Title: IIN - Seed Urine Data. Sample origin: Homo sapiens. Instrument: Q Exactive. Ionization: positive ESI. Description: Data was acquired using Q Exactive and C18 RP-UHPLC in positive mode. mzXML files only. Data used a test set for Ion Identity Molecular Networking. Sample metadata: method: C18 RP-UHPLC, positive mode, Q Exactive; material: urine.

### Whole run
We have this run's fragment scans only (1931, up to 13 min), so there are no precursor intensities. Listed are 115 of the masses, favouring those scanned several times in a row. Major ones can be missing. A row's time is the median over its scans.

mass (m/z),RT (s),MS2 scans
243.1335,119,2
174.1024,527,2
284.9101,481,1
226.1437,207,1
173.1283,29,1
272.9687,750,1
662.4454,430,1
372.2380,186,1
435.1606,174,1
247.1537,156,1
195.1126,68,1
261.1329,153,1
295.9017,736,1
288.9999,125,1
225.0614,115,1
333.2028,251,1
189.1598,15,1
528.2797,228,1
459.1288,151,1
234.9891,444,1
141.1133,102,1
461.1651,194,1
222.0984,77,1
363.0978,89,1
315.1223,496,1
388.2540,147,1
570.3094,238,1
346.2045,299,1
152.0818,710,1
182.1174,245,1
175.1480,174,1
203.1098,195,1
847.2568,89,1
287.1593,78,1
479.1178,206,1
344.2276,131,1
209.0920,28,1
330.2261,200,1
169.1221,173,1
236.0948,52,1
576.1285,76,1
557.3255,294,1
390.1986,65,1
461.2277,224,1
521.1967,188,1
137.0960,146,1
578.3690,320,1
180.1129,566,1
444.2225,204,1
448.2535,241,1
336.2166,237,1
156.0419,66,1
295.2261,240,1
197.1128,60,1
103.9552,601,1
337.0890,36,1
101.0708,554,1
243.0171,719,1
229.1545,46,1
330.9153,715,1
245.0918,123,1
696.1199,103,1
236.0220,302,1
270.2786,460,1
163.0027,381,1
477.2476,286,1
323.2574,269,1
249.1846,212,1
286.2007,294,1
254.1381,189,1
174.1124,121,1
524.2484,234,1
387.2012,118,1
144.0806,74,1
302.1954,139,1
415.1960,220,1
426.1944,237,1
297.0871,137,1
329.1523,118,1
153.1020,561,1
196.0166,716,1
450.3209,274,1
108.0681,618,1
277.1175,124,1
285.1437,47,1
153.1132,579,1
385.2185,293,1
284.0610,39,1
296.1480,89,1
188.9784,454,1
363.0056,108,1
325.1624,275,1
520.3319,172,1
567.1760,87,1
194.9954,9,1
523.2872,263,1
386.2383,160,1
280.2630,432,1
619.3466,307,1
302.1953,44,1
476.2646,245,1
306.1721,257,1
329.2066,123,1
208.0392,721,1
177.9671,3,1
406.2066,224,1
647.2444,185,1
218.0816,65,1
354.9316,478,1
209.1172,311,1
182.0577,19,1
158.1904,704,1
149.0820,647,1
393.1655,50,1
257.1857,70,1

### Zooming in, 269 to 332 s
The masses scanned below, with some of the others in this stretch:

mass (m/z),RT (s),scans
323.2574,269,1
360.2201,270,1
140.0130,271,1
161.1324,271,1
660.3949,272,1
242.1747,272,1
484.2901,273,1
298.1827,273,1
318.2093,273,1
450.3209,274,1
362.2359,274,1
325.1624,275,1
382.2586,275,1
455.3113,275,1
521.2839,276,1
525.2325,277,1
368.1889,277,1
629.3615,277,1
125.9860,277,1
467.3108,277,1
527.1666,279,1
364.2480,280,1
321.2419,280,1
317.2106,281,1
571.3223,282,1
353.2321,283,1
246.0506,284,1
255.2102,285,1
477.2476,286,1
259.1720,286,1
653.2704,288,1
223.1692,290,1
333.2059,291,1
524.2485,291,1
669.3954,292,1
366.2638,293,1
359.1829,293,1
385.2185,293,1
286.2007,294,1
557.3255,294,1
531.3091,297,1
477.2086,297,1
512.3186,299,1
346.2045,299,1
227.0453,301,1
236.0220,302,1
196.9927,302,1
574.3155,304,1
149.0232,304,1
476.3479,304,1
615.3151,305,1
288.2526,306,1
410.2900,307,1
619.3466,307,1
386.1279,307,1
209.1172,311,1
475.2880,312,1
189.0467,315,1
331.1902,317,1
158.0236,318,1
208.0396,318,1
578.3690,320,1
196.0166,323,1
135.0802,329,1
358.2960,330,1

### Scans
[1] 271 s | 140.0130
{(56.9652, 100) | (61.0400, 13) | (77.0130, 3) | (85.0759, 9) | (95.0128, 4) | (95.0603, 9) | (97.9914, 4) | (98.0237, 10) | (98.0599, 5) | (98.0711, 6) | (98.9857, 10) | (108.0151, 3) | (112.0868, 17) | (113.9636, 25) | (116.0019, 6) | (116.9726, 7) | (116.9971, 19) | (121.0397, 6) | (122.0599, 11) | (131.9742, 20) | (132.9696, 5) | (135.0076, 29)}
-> No annotation.

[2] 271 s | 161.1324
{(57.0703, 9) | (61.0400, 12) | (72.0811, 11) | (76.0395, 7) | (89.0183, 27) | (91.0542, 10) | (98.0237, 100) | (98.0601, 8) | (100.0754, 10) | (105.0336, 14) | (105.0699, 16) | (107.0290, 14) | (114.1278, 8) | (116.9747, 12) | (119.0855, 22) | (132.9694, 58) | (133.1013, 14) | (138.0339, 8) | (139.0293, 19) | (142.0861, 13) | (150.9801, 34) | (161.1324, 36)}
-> Ion formula C12H17+; adduct and structure open. A better scan would help confirm this. Some main peaks are unassigned, so the spectrum may be mixed.

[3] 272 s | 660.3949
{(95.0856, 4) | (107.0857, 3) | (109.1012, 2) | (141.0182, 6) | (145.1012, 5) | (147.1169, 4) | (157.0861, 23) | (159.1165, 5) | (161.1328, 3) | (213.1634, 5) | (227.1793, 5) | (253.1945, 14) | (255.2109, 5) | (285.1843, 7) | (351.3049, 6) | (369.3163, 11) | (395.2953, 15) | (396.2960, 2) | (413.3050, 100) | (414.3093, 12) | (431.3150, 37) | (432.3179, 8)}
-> Ion C33H58NO12+, likely [M+NH4]+ of C33H54O12; structure open.

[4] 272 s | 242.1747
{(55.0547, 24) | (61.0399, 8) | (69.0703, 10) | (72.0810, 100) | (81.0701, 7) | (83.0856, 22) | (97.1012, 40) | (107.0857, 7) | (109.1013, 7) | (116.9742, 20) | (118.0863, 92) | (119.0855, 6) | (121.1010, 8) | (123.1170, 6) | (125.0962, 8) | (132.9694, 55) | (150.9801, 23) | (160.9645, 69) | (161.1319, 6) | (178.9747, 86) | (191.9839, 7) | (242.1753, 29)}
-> Ion formula C13H24NO3+; adduct and structure open. Class: Carboxylic acids and derivatives.
Annotated peaks: 55.0547: C4H7+; 69.0703: C5H9+; 72.0810: C4H10N+; 81.0701: C6H9+; 83.0856: C6H11+; 97.1012: C7H13+; 107.0857: C8H11+; 109.1013: C8H13+; 118.0863: C5H12NO2+; 119.0855: C9H11+; 121.1010: C9H13+; 123.1170: C9H15+; 125.0962: C8H13O+; 161.1319: C12H17+; 242.1753: C13H24NO3+ (precursor)

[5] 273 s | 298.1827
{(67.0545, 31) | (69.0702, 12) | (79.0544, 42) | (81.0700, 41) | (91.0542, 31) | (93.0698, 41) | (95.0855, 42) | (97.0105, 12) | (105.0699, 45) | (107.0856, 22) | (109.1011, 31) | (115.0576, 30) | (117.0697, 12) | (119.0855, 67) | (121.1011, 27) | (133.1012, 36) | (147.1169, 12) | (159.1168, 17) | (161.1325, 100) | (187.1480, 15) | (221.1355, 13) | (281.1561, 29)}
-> Precursor ion composition C16H28NO2S+; no structure assigned.
Annotated peaks: 67.0545: C5H7+; 69.0702: C5H9+; 79.0544: C6H7+; 81.0700: C6H9+; 91.0542: C7H7+; 93.0698: C7H9+; 95.0855: C7H11+; 97.0105: C5H5S+; 105.0699: C8H9+; 107.0856: C8H11+; 109.1011: C8H13+; 115.0576: C6H11S+; 117.0697: C9H9+; 119.0855: C9H11+; 121.1011: C9H13+; 133.1012: C10H13+; 147.1169: C11H15+; 159.1168: C12H15+; 161.1325: C12H17+; 187.1480: C14H19+; 281.1561: C16H25O2S+ (NH3 lost)

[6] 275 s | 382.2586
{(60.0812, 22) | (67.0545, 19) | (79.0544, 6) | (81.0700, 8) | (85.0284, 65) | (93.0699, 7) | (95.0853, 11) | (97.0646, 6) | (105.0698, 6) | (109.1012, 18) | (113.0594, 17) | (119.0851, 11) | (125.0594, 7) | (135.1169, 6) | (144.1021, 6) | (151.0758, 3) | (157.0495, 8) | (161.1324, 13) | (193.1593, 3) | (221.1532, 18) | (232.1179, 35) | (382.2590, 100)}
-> [M+H]+ of CAR 14:3;O, C21H35NO5 (rule-based lipid annotation).
Annotated peaks: 60.0812: C3H10N+; 67.0545: C5H7+; 79.0544: C6H7+; 81.0700: C6H9+; 85.0284: C4H5O2+; 93.0699: C7H9+; 95.0853: C7H11+; 97.0646: C6H9O+; 105.0698: C8H9+; 109.1012: C8H13+; 113.0594: C6H9O2+; 119.0851: C9H11+; 125.0594: C7H9O2+; 135.1169: C10H15+; 144.1021: C7H14NO2+; 151.0758: C9H11O2+; 157.0495: C7H9O4+; 161.1324: C12H17+; 193.1593: C13H21O+; 221.1532: C14H21O2+; 232.1179: C10H18NO5+; 382.2590: C21H36NO5+ (precursor)

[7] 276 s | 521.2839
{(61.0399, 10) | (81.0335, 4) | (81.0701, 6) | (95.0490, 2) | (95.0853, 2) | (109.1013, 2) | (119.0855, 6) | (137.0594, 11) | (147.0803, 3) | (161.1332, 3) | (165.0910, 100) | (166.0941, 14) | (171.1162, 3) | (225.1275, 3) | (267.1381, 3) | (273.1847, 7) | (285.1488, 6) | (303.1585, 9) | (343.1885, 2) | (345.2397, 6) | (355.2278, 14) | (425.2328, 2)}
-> Small ions: 119.0855 C9H11+, 81.0701 C6H9+. Tentative formulas, best first: C27H41N2O8+ 0.12.

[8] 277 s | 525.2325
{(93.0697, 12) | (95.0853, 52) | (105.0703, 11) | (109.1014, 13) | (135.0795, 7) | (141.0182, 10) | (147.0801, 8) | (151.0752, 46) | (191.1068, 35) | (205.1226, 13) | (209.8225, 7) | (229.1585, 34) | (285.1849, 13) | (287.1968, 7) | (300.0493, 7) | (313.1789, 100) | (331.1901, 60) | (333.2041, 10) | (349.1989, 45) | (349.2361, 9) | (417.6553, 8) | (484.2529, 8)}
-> Ion formula C26H37O11+; adduct and structure open.
Annotated peaks: 93.0697: C7H9+; 95.0853: C7H11+; 105.0703: C8H9+; 109.1014: C8H13+; 135.0795: C9H11O+; 141.0182: C6H5O4+; 147.0801: C10H11O+; 151.0752: C9H11O2+; 191.1068: C12H15O2+; 205.1226: C13H17O2+; 229.1585: C16H21O+; 285.1849: C19H25O2+; 313.1789: C20H25O3+; 331.1901: C20H27O4+; 349.2361: C21H33O4+

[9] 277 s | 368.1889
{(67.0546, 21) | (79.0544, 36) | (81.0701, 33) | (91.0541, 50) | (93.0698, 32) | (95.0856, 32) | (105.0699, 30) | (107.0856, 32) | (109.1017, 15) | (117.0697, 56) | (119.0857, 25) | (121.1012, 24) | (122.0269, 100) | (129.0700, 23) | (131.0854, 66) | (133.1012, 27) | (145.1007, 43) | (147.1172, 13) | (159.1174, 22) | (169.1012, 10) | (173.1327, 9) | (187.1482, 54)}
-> Ion C19H30NO4S+, likely [M+H]+ of C19H29NO4S; structure open.
Annotated peaks: 67.0546: C5H7+; 79.0544: C6H7+; 81.0701: C6H9+; 91.0541: C7H7+; 93.0698: C7H9+; 95.0856: C7H11+; 105.0699: C8H9+; 107.0856: C8H11+; 109.1017: C8H13+; 117.0697: C9H9+; 119.0857: C9H11+; 121.1012: C9H13+; 122.0269: C3H8NO2S+; 129.0700: C10H9+; 131.0854: C10H11+; 133.1012: C10H13+; 145.1007: C11H13+; 147.1172: C11H15+; 159.1174: C12H15+; 169.1012: C13H13+; 173.1327: C13H17+; 187.1482: C14H19+

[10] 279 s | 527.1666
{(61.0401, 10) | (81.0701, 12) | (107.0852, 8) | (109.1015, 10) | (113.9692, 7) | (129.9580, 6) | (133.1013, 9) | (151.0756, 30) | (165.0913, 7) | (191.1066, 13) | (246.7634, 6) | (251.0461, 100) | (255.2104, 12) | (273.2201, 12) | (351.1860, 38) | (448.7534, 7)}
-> Small ions: 165.0913 C10H13O2+, 151.0756 C9H11O2+, 133.1013 C10H13+, 109.1015 C8H13+, 107.0852 C8H11+, 81.0701 C6H9+. Tentative formulas, best first: C27H31N2O5S2+ 0.27.

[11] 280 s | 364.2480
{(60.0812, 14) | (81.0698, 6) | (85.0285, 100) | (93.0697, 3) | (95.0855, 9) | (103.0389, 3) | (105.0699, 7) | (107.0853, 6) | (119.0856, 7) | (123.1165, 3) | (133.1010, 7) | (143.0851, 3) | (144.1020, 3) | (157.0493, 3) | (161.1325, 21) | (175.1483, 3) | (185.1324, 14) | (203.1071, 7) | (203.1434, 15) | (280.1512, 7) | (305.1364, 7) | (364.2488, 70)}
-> Comes out with scan 6, and the two masses fit one molecule, C21H35NO5, as [M+H]+ there and [M+H-H2O]+ here. The ion is then C21H34NO4+.
Annotated peaks: 60.0812: C3H10N+; 81.0698: C6H9+; 85.0285: C4H5O2+; 95.0855: C7H11+; 105.0699: C8H9+; 107.0853: C8H11+; 119.0856: C9H11+; 133.1010: C10H13+; 161.1325: C12H17+; 185.1324: C14H17+; 203.1071: C13H15O2+; 203.1434: C14H19O+; 364.2488: C21H34NO4+ (precursor)

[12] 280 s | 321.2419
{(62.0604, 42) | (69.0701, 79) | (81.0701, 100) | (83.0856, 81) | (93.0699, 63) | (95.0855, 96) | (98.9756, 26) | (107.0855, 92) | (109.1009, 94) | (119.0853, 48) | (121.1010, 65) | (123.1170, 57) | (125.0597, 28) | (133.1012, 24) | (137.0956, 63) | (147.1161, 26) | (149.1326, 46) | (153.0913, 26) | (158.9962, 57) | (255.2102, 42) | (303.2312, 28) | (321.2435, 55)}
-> Ion formula C20H33O3+; adduct and structure open.
Annotated peaks: 69.0701: C5H9+; 81.0701: C6H9+; 83.0856: C6H11+; 93.0699: C7H9+; 95.0855: C7H11+; 107.0855: C8H11+; 109.1009: C8H13+; 119.0853: C9H11+; 121.1010: C9H13+; 123.1170: C9H15+; 125.0597: C7H9O2+; 133.1012: C10H13+; 137.0956: C9H13O+; 147.1161: C11H15+; 149.1326: C11H17+; 153.0913: C9H13O2+; 255.2102: C19H27+; 303.2312: C20H31O2+ (H2O lost); 321.2435: C20H33O3+ (precursor)

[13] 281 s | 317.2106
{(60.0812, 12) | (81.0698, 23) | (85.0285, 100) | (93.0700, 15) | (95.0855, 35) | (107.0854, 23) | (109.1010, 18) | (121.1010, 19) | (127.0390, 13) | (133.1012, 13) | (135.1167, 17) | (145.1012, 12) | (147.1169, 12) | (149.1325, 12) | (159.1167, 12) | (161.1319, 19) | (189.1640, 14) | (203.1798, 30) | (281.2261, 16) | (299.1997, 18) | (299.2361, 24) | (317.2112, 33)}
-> Ion formula C20H29O3+; adduct and structure open.
Annotated peaks: 81.0698: C6H9+; 85.0285: C4H5O2+; 93.0700: C7H9+; 95.0855: C7H11+; 107.0854: C8H11+; 109.1010: C8H13+; 121.1010: C9H13+; 127.0390: C6H7O3+; 133.1012: C10H13+; 135.1167: C10H15+; 145.1012: C11H13+; 147.1169: C11H15+; 149.1325: C11H17+; 159.1167: C12H15+; 161.1319: C12H17+; 189.1640: C14H21+; 203.1798: C15H23+; 299.1997: C20H27O2+ (H2O lost); 317.2112: C20H29O3+ (precursor)

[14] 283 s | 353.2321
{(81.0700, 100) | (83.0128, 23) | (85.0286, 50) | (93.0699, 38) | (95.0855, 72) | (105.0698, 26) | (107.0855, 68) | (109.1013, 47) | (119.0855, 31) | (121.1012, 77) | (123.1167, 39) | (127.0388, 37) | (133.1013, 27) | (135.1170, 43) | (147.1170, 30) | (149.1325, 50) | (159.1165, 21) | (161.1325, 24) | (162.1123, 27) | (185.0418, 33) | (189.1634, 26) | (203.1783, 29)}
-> Ion C20H33O5+, likely [M+H]+ of C20H32O5; structure open.
Annotated peaks: 81.0700: C6H9+; 83.0128: C4H3O2+; 85.0286: C4H5O2+; 93.0699: C7H9+; 95.0855: C7H11+; 105.0698: C8H9+; 107.0855: C8H11+; 109.1013: C8H13+; 119.0855: C9H11+; 121.1012: C9H13+; 123.1167: C9H15+; 127.0388: C6H7O3+; 133.1013: C10H13+; 135.1170: C10H15+; 147.1170: C11H15+; 149.1325: C11H17+; 159.1165: C12H15+; 161.1325: C12H17+; 189.1634: C14H21+

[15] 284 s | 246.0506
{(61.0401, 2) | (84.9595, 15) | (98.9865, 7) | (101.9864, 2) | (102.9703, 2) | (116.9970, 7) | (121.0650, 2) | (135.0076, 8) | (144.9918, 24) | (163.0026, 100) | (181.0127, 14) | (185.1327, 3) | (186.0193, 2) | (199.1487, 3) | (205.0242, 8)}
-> Tentative formulas, best first: C11H8N3O4+ 0.19.

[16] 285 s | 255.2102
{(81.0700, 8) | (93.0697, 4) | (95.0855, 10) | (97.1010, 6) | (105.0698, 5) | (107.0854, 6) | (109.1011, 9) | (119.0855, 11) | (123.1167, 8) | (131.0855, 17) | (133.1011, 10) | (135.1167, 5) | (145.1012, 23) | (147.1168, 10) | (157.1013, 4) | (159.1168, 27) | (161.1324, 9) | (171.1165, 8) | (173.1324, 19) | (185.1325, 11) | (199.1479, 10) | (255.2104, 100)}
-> Ion formula C19H27+; adduct and structure open.
Annotated peaks: 81.0700: C6H9+; 93.0697: C7H9+; 95.0855: C7H11+; 97.1010: C7H13+; 105.0698: C8H9+; 107.0854: C8H11+; 109.1011: C8H13+; 119.0855: C9H11+; 123.1167: C9H15+; 131.0855: C10H11+; 133.1011: C10H13+; 135.1167: C10H15+; 145.1012: C11H13+; 147.1168: C11H15+; 157.1013: C12H13+ (C7H14 lost); 159.1168: C12H15+ (C7H12 lost); 161.1324: C12H17+ (C7H10 lost); 171.1165: C13H15+ (C6H12 lost); 173.1324: C13H17+ (C6H10 lost); 185.1325: C14H17+ (C5H10 lost); 199.1479: C15H19+ (C4H8 lost); 255.2104: C19H27+ (precursor)

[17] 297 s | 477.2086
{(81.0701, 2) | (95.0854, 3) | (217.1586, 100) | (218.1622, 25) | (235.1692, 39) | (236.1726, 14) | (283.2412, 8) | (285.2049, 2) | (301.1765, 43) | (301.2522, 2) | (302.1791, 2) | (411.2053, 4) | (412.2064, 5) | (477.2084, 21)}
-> Tentative composition C23H34NaO9+.
Annotated peaks: 217.1586: C15H21O+; 235.1692: C15H23O2+; 301.1765: C17H26NaO3+; 477.2084: C23H34NaO9+ (precursor)

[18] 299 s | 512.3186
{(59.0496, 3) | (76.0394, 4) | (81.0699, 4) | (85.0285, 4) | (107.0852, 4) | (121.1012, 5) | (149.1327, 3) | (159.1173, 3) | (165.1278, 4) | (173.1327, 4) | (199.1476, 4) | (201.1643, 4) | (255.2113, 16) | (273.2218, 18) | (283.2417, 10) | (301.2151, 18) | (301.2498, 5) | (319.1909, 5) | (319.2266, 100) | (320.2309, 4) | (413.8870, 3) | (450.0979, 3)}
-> Tentative composition C27H46NO8+. A better scan would help confirm this.
Annotated peaks: 81.0699: C6H9+; 85.0285: C4H5O2+; 121.1012: C9H13+; 255.2113: C19H27+; 273.2218: C19H29O+; 283.2417: C21H31+; 301.2151: C20H29O2+; 319.1909: C19H27O4+; 319.2266: C20H31O3+
Chance of each structure for C27H42O8 [M+NH4]+: CC(=O)C1CCC2C3CCC4CC(OC5OC(C(=O)O)C(O)C(O)C5O)CCC4(C)C3CCC12C (in silico): 0.12; other: 0.88

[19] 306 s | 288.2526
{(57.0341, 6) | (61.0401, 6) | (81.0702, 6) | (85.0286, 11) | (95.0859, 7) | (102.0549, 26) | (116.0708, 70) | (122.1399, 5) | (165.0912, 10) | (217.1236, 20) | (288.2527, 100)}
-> Tentative composition C16H34NO3+.
Annotated peaks: 57.0341: C3H5O+; 81.0702: C6H9+; 85.0286: C4H5O2+; 95.0859: C7H11+; 102.0549: C4H8NO2+; 116.0708: C5H10NO2+; 288.2527: C16H34NO3+ (precursor)
Chance of each structure for C16H33NO3 [M+H]+: 2-(dodecylamino)-3-hydroxybutanoic acid, CCCCCCCCCCCCNC(C(=O)O)C(C)O: 0.45; other: 0.55

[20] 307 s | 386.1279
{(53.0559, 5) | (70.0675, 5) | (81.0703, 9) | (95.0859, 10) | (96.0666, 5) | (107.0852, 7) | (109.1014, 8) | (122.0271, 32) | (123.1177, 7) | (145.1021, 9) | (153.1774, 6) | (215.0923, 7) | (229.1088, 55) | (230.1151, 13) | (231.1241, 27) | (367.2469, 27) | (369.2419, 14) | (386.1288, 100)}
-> Ion C18H20N5O3S+, likely [M+H]+ of C18H19N5O3S; structure open. Class: Benzene and substituted derivatives. A better scan would help confirm this.
Annotated peaks: 81.0703: C6H9+; 95.0859: C7H11+; 107.0852: C8H11+; 109.1014: C8H13+; 122.0271: C3H8NO2S+; 123.1177: C9H15+; 145.1021: C11H13+; 215.0923: C11H11N4O+; 229.1088: C12H13N4O+; 231.1241: C12H15N4O+; 386.1288: C18H20N5O3S+ (precursor)
Chance of each structure for C18H19N5O3S [M+H]+: Nc1ccc(S(=O)(=O)Nc2nc3ccccc3nc2N2CCOCC2)cc1: 0.10; other: 0.90

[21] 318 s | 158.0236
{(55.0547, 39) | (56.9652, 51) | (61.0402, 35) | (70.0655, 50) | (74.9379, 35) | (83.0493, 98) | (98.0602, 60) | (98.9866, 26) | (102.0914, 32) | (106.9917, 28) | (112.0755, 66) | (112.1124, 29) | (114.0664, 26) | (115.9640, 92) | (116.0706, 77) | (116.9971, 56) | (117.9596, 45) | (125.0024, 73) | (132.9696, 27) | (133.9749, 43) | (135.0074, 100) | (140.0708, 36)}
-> Small ions: 83.0493 C5H7O+.

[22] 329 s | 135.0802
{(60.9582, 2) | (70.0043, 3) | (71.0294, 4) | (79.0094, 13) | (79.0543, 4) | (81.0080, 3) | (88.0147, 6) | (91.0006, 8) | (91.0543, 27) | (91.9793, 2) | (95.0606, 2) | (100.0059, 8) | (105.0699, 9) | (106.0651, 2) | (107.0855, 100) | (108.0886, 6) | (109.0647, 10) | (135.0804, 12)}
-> Ion C9H11O+, likely [M+H]+ of C9H10O; structure open.
Annotated peaks: 91.0543: C7H7+ (C2H4O lost); 105.0699: C8H9+ (CH2O lost); 107.0855: C8H11+ (CO lost); 109.0647: C7H9O+ (C2H2 lost); 135.0804: C9H11O+ (precursor)

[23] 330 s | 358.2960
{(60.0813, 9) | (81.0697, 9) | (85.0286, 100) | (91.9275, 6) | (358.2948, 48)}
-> Tentative composition C20H40NO4+. A better scan would help confirm this.
Annotated peaks: 60.0813: C3H10N+; 81.0697: C6H9+; 85.0286: C4H5O2+; 358.2948: C20H40NO4+ (precursor)

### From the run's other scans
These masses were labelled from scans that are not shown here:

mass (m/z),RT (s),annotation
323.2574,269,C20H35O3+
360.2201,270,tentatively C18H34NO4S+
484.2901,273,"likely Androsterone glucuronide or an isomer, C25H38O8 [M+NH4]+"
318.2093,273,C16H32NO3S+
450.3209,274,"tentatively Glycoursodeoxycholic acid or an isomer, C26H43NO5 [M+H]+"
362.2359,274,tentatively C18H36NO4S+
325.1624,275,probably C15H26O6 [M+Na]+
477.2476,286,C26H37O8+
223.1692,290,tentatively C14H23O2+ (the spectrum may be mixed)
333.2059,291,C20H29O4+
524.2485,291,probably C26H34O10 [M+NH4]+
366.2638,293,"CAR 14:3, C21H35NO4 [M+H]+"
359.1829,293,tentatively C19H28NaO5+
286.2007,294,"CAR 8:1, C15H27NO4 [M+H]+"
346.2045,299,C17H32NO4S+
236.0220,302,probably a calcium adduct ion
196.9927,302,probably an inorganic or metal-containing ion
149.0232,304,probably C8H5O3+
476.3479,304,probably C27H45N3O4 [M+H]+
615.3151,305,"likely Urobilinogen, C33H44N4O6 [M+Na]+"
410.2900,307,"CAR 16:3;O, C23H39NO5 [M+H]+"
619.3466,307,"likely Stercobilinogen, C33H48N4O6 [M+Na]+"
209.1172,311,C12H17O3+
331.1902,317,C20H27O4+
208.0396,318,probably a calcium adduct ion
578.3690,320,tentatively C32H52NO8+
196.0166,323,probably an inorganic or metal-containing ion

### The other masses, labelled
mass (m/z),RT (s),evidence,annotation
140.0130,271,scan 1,unknown
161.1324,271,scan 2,probably C12H17+ (the spectrum may be mixed)
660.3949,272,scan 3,probably C33H54O12 [M+NH4]+
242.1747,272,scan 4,C13H24NO3+
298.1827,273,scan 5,C16H28NO2S+
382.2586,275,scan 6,"CAR 14:3;O, C21H35NO5 [M+H]+"
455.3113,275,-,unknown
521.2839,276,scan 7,unknown
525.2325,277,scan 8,C26H37O11+
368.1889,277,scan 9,probably C19H29NO4S [M+H]+
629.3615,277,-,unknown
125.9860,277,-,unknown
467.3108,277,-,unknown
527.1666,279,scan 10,unknown
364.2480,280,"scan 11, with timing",probably [M+H-H2O]+ of the molecule that gives 382.2586 (CAR 14:3;O)
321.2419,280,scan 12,C20H33O3+
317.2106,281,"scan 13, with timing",probably [M+H-2H2O]+ of the molecule that gives 353.2321 (C20H32O5)
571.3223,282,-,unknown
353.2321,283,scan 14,probably C20H32O5 [M+H]+
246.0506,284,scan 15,unknown
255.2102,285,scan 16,C19H27+
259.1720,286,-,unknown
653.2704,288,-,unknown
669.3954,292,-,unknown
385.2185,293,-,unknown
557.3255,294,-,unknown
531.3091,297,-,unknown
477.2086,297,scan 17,tentatively C23H34NaO9+
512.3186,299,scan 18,tentatively C27H46NO8+
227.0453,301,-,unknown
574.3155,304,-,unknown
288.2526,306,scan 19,tentatively C16H34NO3+
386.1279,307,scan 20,probably C18H19N5O3S [M+H]+
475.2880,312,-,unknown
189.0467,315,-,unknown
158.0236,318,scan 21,unknown
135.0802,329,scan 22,probably C9H10O [M+H]+
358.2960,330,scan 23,tentatively C20H40NO4+

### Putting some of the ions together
- At 275 s, 2 masses probably come from one molecule, CAR 14:3;O (C21H35NO5): 382.2586 [M+H]+ and 364.2480 [M+H-H2O]+.
- At 283 s, 2 masses probably come from one molecule, C20H32O5: 353.2321 [M+H]+ and 317.2106 [M+H-2H2O]+.